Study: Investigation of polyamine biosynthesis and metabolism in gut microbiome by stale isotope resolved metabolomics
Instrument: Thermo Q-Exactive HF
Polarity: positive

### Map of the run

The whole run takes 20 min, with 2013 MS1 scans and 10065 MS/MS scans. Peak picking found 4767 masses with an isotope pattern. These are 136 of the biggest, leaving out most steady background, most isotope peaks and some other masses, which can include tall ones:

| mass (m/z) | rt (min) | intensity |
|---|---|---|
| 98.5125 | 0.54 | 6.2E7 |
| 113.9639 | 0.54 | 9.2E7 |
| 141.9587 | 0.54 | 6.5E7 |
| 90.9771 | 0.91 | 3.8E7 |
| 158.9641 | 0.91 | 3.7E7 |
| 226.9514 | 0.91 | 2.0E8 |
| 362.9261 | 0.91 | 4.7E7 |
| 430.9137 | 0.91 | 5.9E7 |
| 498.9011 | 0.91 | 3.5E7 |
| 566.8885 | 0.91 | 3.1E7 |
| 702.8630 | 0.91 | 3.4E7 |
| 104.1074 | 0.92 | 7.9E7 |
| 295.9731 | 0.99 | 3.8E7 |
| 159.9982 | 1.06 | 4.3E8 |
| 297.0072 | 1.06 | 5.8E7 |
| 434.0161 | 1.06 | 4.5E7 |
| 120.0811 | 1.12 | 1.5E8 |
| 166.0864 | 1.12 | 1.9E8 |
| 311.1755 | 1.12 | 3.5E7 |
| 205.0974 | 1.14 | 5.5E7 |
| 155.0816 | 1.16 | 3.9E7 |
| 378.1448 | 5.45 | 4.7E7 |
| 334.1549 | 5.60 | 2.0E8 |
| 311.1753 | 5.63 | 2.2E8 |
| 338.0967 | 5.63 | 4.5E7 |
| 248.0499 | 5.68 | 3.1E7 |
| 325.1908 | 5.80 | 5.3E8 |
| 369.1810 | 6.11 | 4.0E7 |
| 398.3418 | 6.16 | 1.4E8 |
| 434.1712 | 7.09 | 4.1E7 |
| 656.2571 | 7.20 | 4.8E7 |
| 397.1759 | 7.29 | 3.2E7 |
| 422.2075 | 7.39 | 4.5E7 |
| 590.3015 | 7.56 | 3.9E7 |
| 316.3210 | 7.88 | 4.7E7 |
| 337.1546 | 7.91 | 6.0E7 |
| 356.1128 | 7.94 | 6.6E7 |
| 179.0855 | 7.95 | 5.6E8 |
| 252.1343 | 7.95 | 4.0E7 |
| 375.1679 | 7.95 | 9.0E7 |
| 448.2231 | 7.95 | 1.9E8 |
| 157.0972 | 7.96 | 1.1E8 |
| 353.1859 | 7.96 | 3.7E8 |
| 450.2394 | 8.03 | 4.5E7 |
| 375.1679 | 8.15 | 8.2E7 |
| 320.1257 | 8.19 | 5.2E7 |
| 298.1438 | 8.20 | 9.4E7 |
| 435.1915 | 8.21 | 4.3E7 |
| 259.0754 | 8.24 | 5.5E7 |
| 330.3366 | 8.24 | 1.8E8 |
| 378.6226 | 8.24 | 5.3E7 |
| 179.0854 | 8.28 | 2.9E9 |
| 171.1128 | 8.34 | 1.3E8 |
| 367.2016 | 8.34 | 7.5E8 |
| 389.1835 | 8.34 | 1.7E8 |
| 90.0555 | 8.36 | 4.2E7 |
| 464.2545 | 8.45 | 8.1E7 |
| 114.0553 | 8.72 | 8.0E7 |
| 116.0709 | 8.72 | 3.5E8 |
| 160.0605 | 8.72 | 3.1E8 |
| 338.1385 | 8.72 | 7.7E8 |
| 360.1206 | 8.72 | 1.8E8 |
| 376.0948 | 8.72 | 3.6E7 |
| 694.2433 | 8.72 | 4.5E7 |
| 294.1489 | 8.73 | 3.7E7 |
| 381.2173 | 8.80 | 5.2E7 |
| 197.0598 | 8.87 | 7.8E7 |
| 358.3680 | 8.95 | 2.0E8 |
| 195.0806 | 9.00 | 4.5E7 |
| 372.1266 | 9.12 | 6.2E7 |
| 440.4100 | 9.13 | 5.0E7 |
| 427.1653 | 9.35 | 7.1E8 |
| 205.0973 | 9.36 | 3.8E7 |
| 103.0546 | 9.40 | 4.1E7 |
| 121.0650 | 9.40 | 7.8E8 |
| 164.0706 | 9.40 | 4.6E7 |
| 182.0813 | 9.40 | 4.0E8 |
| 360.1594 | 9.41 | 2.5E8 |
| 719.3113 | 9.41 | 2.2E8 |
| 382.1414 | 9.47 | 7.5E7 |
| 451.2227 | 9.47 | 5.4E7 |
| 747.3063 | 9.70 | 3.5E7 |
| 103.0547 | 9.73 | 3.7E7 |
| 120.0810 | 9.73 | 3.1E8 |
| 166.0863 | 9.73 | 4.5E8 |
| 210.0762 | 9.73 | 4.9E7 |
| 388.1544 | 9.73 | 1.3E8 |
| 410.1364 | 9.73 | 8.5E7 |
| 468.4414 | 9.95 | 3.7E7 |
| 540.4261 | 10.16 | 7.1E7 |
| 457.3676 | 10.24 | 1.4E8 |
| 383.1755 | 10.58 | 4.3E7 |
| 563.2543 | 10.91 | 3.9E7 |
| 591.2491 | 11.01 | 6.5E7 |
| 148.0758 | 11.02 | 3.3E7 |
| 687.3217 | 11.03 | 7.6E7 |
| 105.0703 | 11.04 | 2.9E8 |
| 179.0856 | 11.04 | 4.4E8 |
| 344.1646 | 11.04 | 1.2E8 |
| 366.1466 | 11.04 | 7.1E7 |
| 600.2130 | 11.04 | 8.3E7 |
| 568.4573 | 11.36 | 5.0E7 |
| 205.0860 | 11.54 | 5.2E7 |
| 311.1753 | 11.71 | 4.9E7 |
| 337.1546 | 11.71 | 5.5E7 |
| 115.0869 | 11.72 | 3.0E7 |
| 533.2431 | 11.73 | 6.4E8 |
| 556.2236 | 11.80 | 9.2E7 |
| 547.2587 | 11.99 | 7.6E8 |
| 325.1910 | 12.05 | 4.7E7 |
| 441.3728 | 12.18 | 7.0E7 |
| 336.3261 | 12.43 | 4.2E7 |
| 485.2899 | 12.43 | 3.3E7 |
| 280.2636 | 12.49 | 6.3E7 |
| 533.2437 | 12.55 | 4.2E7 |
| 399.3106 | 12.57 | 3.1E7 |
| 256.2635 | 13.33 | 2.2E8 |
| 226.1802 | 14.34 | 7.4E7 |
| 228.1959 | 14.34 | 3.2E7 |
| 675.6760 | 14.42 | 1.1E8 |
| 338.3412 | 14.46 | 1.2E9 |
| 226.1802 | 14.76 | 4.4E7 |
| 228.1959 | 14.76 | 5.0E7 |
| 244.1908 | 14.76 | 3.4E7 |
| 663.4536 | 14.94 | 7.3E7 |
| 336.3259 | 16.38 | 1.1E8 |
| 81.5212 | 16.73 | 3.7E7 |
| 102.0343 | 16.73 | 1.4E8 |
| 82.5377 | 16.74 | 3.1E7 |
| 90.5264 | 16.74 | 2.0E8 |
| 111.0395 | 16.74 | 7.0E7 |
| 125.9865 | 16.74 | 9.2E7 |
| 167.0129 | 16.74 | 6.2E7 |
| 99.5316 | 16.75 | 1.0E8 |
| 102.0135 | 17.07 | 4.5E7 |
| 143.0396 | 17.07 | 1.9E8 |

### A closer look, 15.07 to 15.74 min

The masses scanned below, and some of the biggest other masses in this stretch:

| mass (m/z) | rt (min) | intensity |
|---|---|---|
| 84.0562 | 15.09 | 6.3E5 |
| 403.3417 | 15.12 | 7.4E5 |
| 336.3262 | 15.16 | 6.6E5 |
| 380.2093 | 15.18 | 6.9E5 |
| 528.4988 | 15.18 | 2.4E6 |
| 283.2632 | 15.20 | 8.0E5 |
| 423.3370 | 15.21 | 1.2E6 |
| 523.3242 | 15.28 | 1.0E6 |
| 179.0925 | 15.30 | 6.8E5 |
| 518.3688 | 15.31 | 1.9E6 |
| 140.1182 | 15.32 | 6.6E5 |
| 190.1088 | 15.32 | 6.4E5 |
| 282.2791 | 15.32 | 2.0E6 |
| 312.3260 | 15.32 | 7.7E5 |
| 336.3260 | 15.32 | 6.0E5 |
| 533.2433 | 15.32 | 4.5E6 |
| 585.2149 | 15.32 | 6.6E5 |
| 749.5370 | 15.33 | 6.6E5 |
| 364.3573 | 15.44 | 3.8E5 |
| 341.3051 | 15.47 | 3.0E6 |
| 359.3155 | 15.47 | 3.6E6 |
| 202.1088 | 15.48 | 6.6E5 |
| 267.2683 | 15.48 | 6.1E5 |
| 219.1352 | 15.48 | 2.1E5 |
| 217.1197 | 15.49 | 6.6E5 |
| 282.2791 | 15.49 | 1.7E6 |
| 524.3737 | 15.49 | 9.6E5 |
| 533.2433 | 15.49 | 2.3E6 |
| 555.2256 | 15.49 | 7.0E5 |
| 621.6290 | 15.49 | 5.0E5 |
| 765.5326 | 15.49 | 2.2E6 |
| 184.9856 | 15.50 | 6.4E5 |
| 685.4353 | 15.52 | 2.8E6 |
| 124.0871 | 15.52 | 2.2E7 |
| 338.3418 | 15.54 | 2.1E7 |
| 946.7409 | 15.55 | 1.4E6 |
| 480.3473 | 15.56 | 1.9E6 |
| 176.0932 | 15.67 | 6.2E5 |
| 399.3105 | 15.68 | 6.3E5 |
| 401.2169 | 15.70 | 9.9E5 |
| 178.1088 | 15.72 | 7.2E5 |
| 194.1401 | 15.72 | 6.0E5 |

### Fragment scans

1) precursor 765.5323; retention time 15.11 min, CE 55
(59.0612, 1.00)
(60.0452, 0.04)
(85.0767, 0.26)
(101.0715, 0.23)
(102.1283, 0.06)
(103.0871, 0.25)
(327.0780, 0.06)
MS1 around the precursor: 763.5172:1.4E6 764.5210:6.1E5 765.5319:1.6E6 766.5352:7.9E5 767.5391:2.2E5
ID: Low-mass fragments fit 103.0871 C4H11N2O+, 102.1283 C6H16N+, 101.0715 C4H9N2O+, 85.0767 C4H9N2+. Formula: undetermined. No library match.

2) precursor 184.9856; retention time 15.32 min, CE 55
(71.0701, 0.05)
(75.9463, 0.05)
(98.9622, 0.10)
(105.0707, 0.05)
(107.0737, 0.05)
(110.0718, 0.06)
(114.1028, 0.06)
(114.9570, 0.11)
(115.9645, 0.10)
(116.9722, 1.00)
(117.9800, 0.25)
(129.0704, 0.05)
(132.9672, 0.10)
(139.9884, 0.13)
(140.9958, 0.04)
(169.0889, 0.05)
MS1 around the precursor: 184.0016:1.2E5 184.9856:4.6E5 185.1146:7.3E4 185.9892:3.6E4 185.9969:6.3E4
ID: Likely inorganic or metal-containing ion. (p = 0.80)

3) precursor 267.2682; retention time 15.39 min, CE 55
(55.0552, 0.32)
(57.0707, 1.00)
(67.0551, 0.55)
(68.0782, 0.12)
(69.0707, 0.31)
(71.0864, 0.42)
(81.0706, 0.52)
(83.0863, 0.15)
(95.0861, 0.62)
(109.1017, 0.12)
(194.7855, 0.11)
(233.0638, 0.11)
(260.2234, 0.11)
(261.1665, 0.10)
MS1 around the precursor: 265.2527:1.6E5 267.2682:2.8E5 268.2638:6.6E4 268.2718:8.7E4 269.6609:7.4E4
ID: Ion formula C18H35O+; adduct and structure open. (p = 1.00). Class: Fatty Acyls.
Peaks: 55.0552 C4H7+; 57.0707 C4H9+; 67.0551 C5H7+; 69.0707 C5H9+; 71.0864 C5H11+; 81.0706 C6H9+; 83.0863 C6H11+; 95.0861 C7H11+; 109.1017 C8H13+

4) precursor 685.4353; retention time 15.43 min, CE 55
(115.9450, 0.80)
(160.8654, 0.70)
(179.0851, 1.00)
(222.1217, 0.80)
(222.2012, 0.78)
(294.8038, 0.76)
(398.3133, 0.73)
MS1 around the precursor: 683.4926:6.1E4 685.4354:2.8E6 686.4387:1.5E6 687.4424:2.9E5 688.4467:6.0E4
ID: Ion formula C42H63NaO4P+; adduct and structure open. Another ion of the same compound would help confirm this. Much of the strong signal is not assigned to this ion.

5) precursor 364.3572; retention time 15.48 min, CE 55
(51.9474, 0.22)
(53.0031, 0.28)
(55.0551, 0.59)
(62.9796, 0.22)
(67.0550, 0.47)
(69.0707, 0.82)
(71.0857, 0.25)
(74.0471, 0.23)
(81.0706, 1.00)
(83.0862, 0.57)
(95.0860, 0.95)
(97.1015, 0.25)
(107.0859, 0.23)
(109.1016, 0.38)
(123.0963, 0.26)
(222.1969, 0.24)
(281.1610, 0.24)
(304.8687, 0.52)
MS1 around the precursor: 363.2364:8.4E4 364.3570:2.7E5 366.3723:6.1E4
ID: Ion formula C24H46NO+; adduct and structure open. (p = 1.00).
Peaks: 53.0031 C3HO+; 55.0551 C4H7+; 67.0550 C5H7+; 69.0707 C5H9+; 71.0857 C5H11+; 81.0706 C6H9+; 83.0862 C6H11+; 95.0860 C7H11+; 97.1015 C7H13+; 107.0859 C8H11+; 109.1016 C8H13+

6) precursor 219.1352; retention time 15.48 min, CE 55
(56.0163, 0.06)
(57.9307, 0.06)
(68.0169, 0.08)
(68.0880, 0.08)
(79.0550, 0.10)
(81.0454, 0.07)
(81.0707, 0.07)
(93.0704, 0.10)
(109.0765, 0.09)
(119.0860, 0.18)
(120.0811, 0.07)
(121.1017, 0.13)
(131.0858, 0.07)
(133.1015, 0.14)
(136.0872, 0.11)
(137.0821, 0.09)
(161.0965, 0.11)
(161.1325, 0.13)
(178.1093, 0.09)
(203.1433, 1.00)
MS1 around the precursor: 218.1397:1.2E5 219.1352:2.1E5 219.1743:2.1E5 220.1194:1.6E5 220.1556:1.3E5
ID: Ion formula C10H15N6+; adduct and structure open. Another ion of the same compound would help confirm this. Much of the strong signal is not assigned to this ion.

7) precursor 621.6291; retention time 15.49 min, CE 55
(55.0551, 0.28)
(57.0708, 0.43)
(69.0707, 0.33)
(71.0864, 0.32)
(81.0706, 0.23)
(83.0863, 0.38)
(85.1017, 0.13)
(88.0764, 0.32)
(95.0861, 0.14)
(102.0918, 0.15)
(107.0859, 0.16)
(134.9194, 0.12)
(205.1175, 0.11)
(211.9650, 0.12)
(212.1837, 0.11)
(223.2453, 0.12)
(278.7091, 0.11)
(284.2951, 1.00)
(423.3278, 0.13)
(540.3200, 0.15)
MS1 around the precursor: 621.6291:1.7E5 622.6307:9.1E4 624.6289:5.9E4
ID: Likely formula C40H80N2O2 ([M+H]+, ion C40H81N2O2+). This scan alone may not settle the call. (p = 0.71).
Structure candidates for C40H80N2O2 [M+H]+, most likely first: N-[4-(octadecanoylamino)butyl]octadecanamide, CCCCCCCCCCCCCCCCCC(=O)NCCCCNC(=O)CCCCCCCCCCCCCCCCC: 31%; none of these: 69%
Peaks: 55.0551 C4H7+; 57.0708 C4H9+; 69.0707 C5H9+; 71.0864 C5H11+; 81.0706 C6H9+; 83.0863 C6H11+; 85.1017 C6H13+; 88.0764 C4H10NO+; 95.0861 C7H11+; 102.0918 C5H12NO+; 107.0859 C8H11+; 284.2951 C18H38NO+

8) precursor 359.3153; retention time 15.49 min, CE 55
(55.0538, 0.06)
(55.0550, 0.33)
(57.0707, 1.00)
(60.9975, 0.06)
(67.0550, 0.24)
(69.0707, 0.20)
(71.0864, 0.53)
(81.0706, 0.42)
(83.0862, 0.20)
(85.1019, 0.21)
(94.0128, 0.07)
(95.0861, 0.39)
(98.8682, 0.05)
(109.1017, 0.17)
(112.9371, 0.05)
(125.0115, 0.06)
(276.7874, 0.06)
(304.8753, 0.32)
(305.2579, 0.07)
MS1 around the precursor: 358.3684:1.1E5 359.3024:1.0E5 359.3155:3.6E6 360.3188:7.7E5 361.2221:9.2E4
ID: Probably MG 18:0, C21H42O4, as [M+H]+. (p = 0.89).
Peaks: 55.0538 C4H7+; 55.0550 C4H7+; 57.0707 C4H9+; 67.0550 C5H7+; 69.0707 C5H9+; 71.0864 C5H11+; 81.0706 C6H9+; 83.0862 C6H11+; 85.1019 C6H13+; 95.0861 C7H11+; 109.1017 C8H13+

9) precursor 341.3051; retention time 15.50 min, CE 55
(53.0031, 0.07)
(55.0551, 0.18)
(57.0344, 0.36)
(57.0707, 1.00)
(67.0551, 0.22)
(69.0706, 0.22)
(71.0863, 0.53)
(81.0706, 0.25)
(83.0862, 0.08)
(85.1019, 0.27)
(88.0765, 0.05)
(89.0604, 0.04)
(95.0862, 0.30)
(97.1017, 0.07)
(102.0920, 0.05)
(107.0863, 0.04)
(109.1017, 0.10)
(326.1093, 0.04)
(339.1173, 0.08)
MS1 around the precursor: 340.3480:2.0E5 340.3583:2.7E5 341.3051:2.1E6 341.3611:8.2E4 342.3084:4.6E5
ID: Appears at about the same time as scan 8, and the two masses fit one molecule, C21H42O4, as [M+H]+ there and [M+H-H2O]+ here. Probably MG 18:0, C21H42O4, as [M+H-H2O]+. (p = 0.80).
Peaks: 53.0031 C3HO+; 55.0551 C4H7+; 57.0344 C3H5O+; 57.0707 C4H9+; 67.0551 C5H7+; 69.0706 C5H9+; 71.0863 C5H11+; 81.0706 C6H9+; 83.0862 C6H11+; 85.1019 C6H13+; 95.0862 C7H11+; 97.1017 C7H13+; 107.0863 C8H11+; 109.1017 C8H13+

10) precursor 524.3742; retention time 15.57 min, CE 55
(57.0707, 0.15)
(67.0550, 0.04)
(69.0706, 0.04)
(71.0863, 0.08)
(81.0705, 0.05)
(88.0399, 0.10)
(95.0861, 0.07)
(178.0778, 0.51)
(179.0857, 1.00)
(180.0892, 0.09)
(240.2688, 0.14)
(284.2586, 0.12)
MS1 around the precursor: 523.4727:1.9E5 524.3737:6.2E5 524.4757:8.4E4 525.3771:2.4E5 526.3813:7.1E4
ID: Ion formula probably C33H50NO4+. (p = 0.51).
Peaks: 57.0707 C4H9+; 67.0550 C5H7+; 69.0706 C5H9+; 71.0863 C5H11+; 81.0705 C6H9+; 88.0399 C3H6NO2+; 95.0861 C7H11+; 178.0778 C14H10+•; 179.0857 C14H11+; 240.2688 C16H34N+

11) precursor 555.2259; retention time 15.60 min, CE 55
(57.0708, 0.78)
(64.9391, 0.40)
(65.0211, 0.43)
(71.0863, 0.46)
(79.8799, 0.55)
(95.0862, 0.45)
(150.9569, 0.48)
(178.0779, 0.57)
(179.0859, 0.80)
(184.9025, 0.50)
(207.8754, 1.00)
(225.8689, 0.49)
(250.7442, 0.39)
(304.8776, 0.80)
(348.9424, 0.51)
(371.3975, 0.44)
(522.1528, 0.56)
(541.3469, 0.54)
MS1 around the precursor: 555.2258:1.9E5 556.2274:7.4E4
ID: Ion formula C34H32N2NaO4+; adduct and structure open. Another ion of the same compound would help confirm this. Much of the strong signal is not assigned to this ion.

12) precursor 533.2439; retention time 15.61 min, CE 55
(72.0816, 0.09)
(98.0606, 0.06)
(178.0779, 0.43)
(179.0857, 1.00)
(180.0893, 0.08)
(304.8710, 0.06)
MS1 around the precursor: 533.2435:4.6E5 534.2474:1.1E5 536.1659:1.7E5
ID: Likely formula C34H32N2O4 ([M+H]+, ion C34H33N2O4+). (p = 0.92).
Structure candidates for C34H32N2O4 [M+H]+, most likely first: O=C(NCCCCNC(=O)OCC1c2ccccc2-c2ccccc21)OCC1c2ccccc2-c2ccccc21 (in silico): 23%; none of these: 77%
Peaks: 72.0816 C4H10N+; 98.0606 C5H8NO+; 178.0779 C14H10+•; 179.0857 C14H11+

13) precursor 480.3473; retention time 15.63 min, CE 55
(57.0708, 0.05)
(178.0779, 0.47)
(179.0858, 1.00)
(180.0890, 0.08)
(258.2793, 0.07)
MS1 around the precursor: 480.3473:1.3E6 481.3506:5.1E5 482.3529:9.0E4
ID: Ion formula probably C31H46NO3+. (p = 0.85).
Peaks: 57.0708 C4H9+; 178.0779 C14H10+•; 179.0858 C14H11+; 258.2793 C16H36NO+

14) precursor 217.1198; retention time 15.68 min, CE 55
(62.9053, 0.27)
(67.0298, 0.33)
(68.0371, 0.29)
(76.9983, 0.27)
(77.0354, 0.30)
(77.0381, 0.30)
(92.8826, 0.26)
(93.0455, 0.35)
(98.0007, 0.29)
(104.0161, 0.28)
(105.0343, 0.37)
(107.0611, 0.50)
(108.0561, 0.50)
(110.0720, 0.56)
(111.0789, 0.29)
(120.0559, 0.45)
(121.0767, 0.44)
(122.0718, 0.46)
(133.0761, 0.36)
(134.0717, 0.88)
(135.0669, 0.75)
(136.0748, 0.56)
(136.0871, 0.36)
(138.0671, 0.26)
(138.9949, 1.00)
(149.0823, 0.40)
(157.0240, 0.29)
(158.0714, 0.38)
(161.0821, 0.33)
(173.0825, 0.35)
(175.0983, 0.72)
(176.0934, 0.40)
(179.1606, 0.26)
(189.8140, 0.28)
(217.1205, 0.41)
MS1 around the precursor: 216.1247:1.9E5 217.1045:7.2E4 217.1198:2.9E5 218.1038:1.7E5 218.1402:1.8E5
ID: Ion formula C10H13N6+; adduct and structure open. Another ion of the same compound would help confirm this. (p = 0.93).
Peaks: 67.0298 C3H3N2+; 77.0381 C6H5+; 93.0455 C5H5N2+; 107.0611 C6H7N2+; 108.0561 C5H6N3+; 110.0720 C5H8N3+; 120.0559 C6H6N3+ loss of C4H7N3; 121.0767 C7H9N2+ loss of C3H4N4; 122.0718 C6H8N3+ loss of C4H5N3; 133.0761 C8H9N2+ loss of C2H4N4; 134.0717 C7H8N3+ loss of C3H5N3; 135.0669 C6H7N4+ loss of C4H6N2; 136.0748 C6H8N4+•; 136.0871 C7H10N3+ loss of C3H3N3; 149.0823 C7H9N4+ loss of C3H4N2; 158.0714 C9H8N3+ loss of CH5N3; 161.0821 C8H9N4+ loss of C2H4N2; 173.0825 C9H9N4+ loss of CH4N2; 175.0983 C9H11N4+ loss of CH2N2; 176.0934 C8H10N5+ loss of C2H3N; 217.1205 C10H13N6+ precursor

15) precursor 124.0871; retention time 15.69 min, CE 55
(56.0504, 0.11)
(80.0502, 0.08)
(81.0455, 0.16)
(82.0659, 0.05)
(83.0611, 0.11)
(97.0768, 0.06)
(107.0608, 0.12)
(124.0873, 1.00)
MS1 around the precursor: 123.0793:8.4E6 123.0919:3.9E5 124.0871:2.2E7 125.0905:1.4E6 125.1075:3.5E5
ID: Ion formula C6H10N3+; adduct and structure open. (p = 1.00).
Peaks: 56.0504 C3H6N+ loss of C3H4N2; 80.0502 C5H6N+ loss of CH4N2; 81.0455 C4H5N2+ loss of C2H5N; 82.0659 C5H8N+ loss of CH2N2; 83.0611 C4H7N2+ loss of C2H3N; 97.0768 C5H9N2+ loss of HCN; 107.0608 C6H7N2+ loss of NH3; 124.0873 C6H10N3+ precursor

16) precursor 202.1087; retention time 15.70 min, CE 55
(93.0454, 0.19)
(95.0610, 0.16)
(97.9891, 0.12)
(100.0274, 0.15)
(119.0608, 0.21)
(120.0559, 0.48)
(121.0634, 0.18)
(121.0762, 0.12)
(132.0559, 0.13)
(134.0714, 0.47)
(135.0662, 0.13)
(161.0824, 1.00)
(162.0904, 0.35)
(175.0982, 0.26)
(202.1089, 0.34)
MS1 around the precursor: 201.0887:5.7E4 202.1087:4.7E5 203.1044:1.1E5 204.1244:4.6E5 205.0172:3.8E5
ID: Ion formula C10H12N5+; adduct and structure open. (p = 0.99).
Peaks: 93.0454 C5H5N2+; 95.0610 C5H7N2+; 119.0608 C7H7N2+ loss of C3H5N3; 120.0559 C6H6N3+ loss of C4H6N2; 121.0634 C6H7N3+•; 121.0762 C7H9N2+ loss of C3H3N3; 132.0559 C7H6N3+ loss of C3H6N2; 134.0714 C7H8N3+ loss of C3H4N2; 135.0662 C6H7N4+ loss of C4H5N; 161.0824 C8H9N4+ loss of C2H3N; 162.0904 C8H10N4+•; 175.0982 C9H11N4+ loss of HCN; 202.1089 C10H12N5+ precursor

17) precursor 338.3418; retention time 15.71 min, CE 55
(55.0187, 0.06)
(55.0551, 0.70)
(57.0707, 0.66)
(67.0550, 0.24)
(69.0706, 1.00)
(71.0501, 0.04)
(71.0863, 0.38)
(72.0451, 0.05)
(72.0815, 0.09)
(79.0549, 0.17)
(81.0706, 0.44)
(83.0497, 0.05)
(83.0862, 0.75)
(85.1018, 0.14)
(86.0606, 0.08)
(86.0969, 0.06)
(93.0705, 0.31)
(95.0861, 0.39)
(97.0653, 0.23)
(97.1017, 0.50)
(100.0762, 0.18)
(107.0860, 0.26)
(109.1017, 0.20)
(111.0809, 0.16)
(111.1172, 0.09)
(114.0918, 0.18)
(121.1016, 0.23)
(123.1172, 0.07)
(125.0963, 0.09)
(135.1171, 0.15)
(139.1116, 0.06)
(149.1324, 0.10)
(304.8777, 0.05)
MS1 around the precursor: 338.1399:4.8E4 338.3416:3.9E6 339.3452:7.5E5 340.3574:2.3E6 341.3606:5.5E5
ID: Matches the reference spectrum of FA 22:1 amide: C22H43NO, ion [M+H]+.
Peaks: 55.0551 C4H7+; 57.0707 C4H9+; 67.0550 C5H7+; 69.0706 C5H9+; 71.0863 C5H11+; 81.0706 C6H9+; 83.0862 C6H11+; 85.1018 C6H13+; 86.0606 C4H8NO+; 93.0705 C7H9+; 95.0861 C7H11+; 97.0653 C6H9O+; 97.1017 C7H13+; 100.0762 C5H10NO+; 107.0860 C8H11+; 109.1017 C8H13+; 111.0809 C7H11O+; 111.1172 C8H15+; 114.0918 C6H12NO+; 121.1016 C9H13+; 123.1172 C9H15+; 125.0963 C8H13O+; 135.1171 C10H15+; 139.1116 C9H15O+; 149.1324 C11H17+

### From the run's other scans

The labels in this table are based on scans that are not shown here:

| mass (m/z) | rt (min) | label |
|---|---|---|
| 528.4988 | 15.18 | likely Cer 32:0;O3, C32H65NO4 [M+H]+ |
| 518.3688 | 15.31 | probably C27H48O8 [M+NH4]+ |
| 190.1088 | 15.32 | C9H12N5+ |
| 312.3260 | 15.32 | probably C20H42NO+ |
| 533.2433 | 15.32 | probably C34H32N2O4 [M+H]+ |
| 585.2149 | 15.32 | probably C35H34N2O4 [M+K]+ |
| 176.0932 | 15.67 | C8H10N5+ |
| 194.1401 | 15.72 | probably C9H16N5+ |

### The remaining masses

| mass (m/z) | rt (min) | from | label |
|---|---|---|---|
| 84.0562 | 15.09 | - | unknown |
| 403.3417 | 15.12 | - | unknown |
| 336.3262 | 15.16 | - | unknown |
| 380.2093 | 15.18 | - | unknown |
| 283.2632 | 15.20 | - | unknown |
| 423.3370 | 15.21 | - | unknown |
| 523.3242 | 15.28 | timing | probably [M+Na]+ of the molecule that gives 518.3688 (C27H48O8) |
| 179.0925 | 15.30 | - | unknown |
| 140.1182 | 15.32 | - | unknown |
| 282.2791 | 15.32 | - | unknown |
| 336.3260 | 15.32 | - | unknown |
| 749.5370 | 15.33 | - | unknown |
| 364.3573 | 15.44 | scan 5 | C24H46NO+ |
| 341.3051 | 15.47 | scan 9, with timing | probably [M+H-H2O]+ of the molecule that gives 359.3155 (likely MG 18:0) |
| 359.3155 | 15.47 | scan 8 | likely MG 18:0, C21H42O4 [M+H]+ |
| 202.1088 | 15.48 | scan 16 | C10H12N5+ |
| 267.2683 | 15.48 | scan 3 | C18H35O+ |
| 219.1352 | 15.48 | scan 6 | probably C10H15N6+ (the spectrum may be mixed) |
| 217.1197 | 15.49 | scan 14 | probably C10H13N6+ |
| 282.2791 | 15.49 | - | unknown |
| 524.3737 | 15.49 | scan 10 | tentatively C33H50NO4+ |
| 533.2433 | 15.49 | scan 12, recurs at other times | probably C34H32N2O4 [M+H]+ (perhaps background, or a peak's tail) |
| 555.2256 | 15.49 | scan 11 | probably C34H32N2NaO4+ (the spectrum may be mixed) |
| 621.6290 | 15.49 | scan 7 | probably C40H80N2O2 [M+H]+ |
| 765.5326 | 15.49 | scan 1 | unknown |
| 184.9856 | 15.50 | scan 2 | probably an inorganic or metal-containing ion |
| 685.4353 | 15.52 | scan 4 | probably C42H63NaO4P+ (the spectrum may be mixed) |
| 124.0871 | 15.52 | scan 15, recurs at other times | C6H10N3+ (perhaps background, or a peak's tail) |
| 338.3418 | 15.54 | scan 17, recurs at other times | putatively FA 22:1 amide, C22H43NO [M+H]+, usually a lab contaminant (perhaps background, or a peak's tail) |
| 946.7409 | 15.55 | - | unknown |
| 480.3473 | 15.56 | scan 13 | tentatively C31H46NO3+ |
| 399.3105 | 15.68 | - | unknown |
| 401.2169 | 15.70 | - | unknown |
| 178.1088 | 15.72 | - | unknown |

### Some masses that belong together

- At 15.31 min, 2 masses probably come from one molecule, C27H48O8: 518.3688 [M+NH4]+ and 523.3242 [M+Na]+.
- At 15.47 min, 2 masses probably come from one molecule, likely MG 18:0 (C21H42O4): 359.3155 [M+H]+ and 341.3051 [M+H-H2O]+.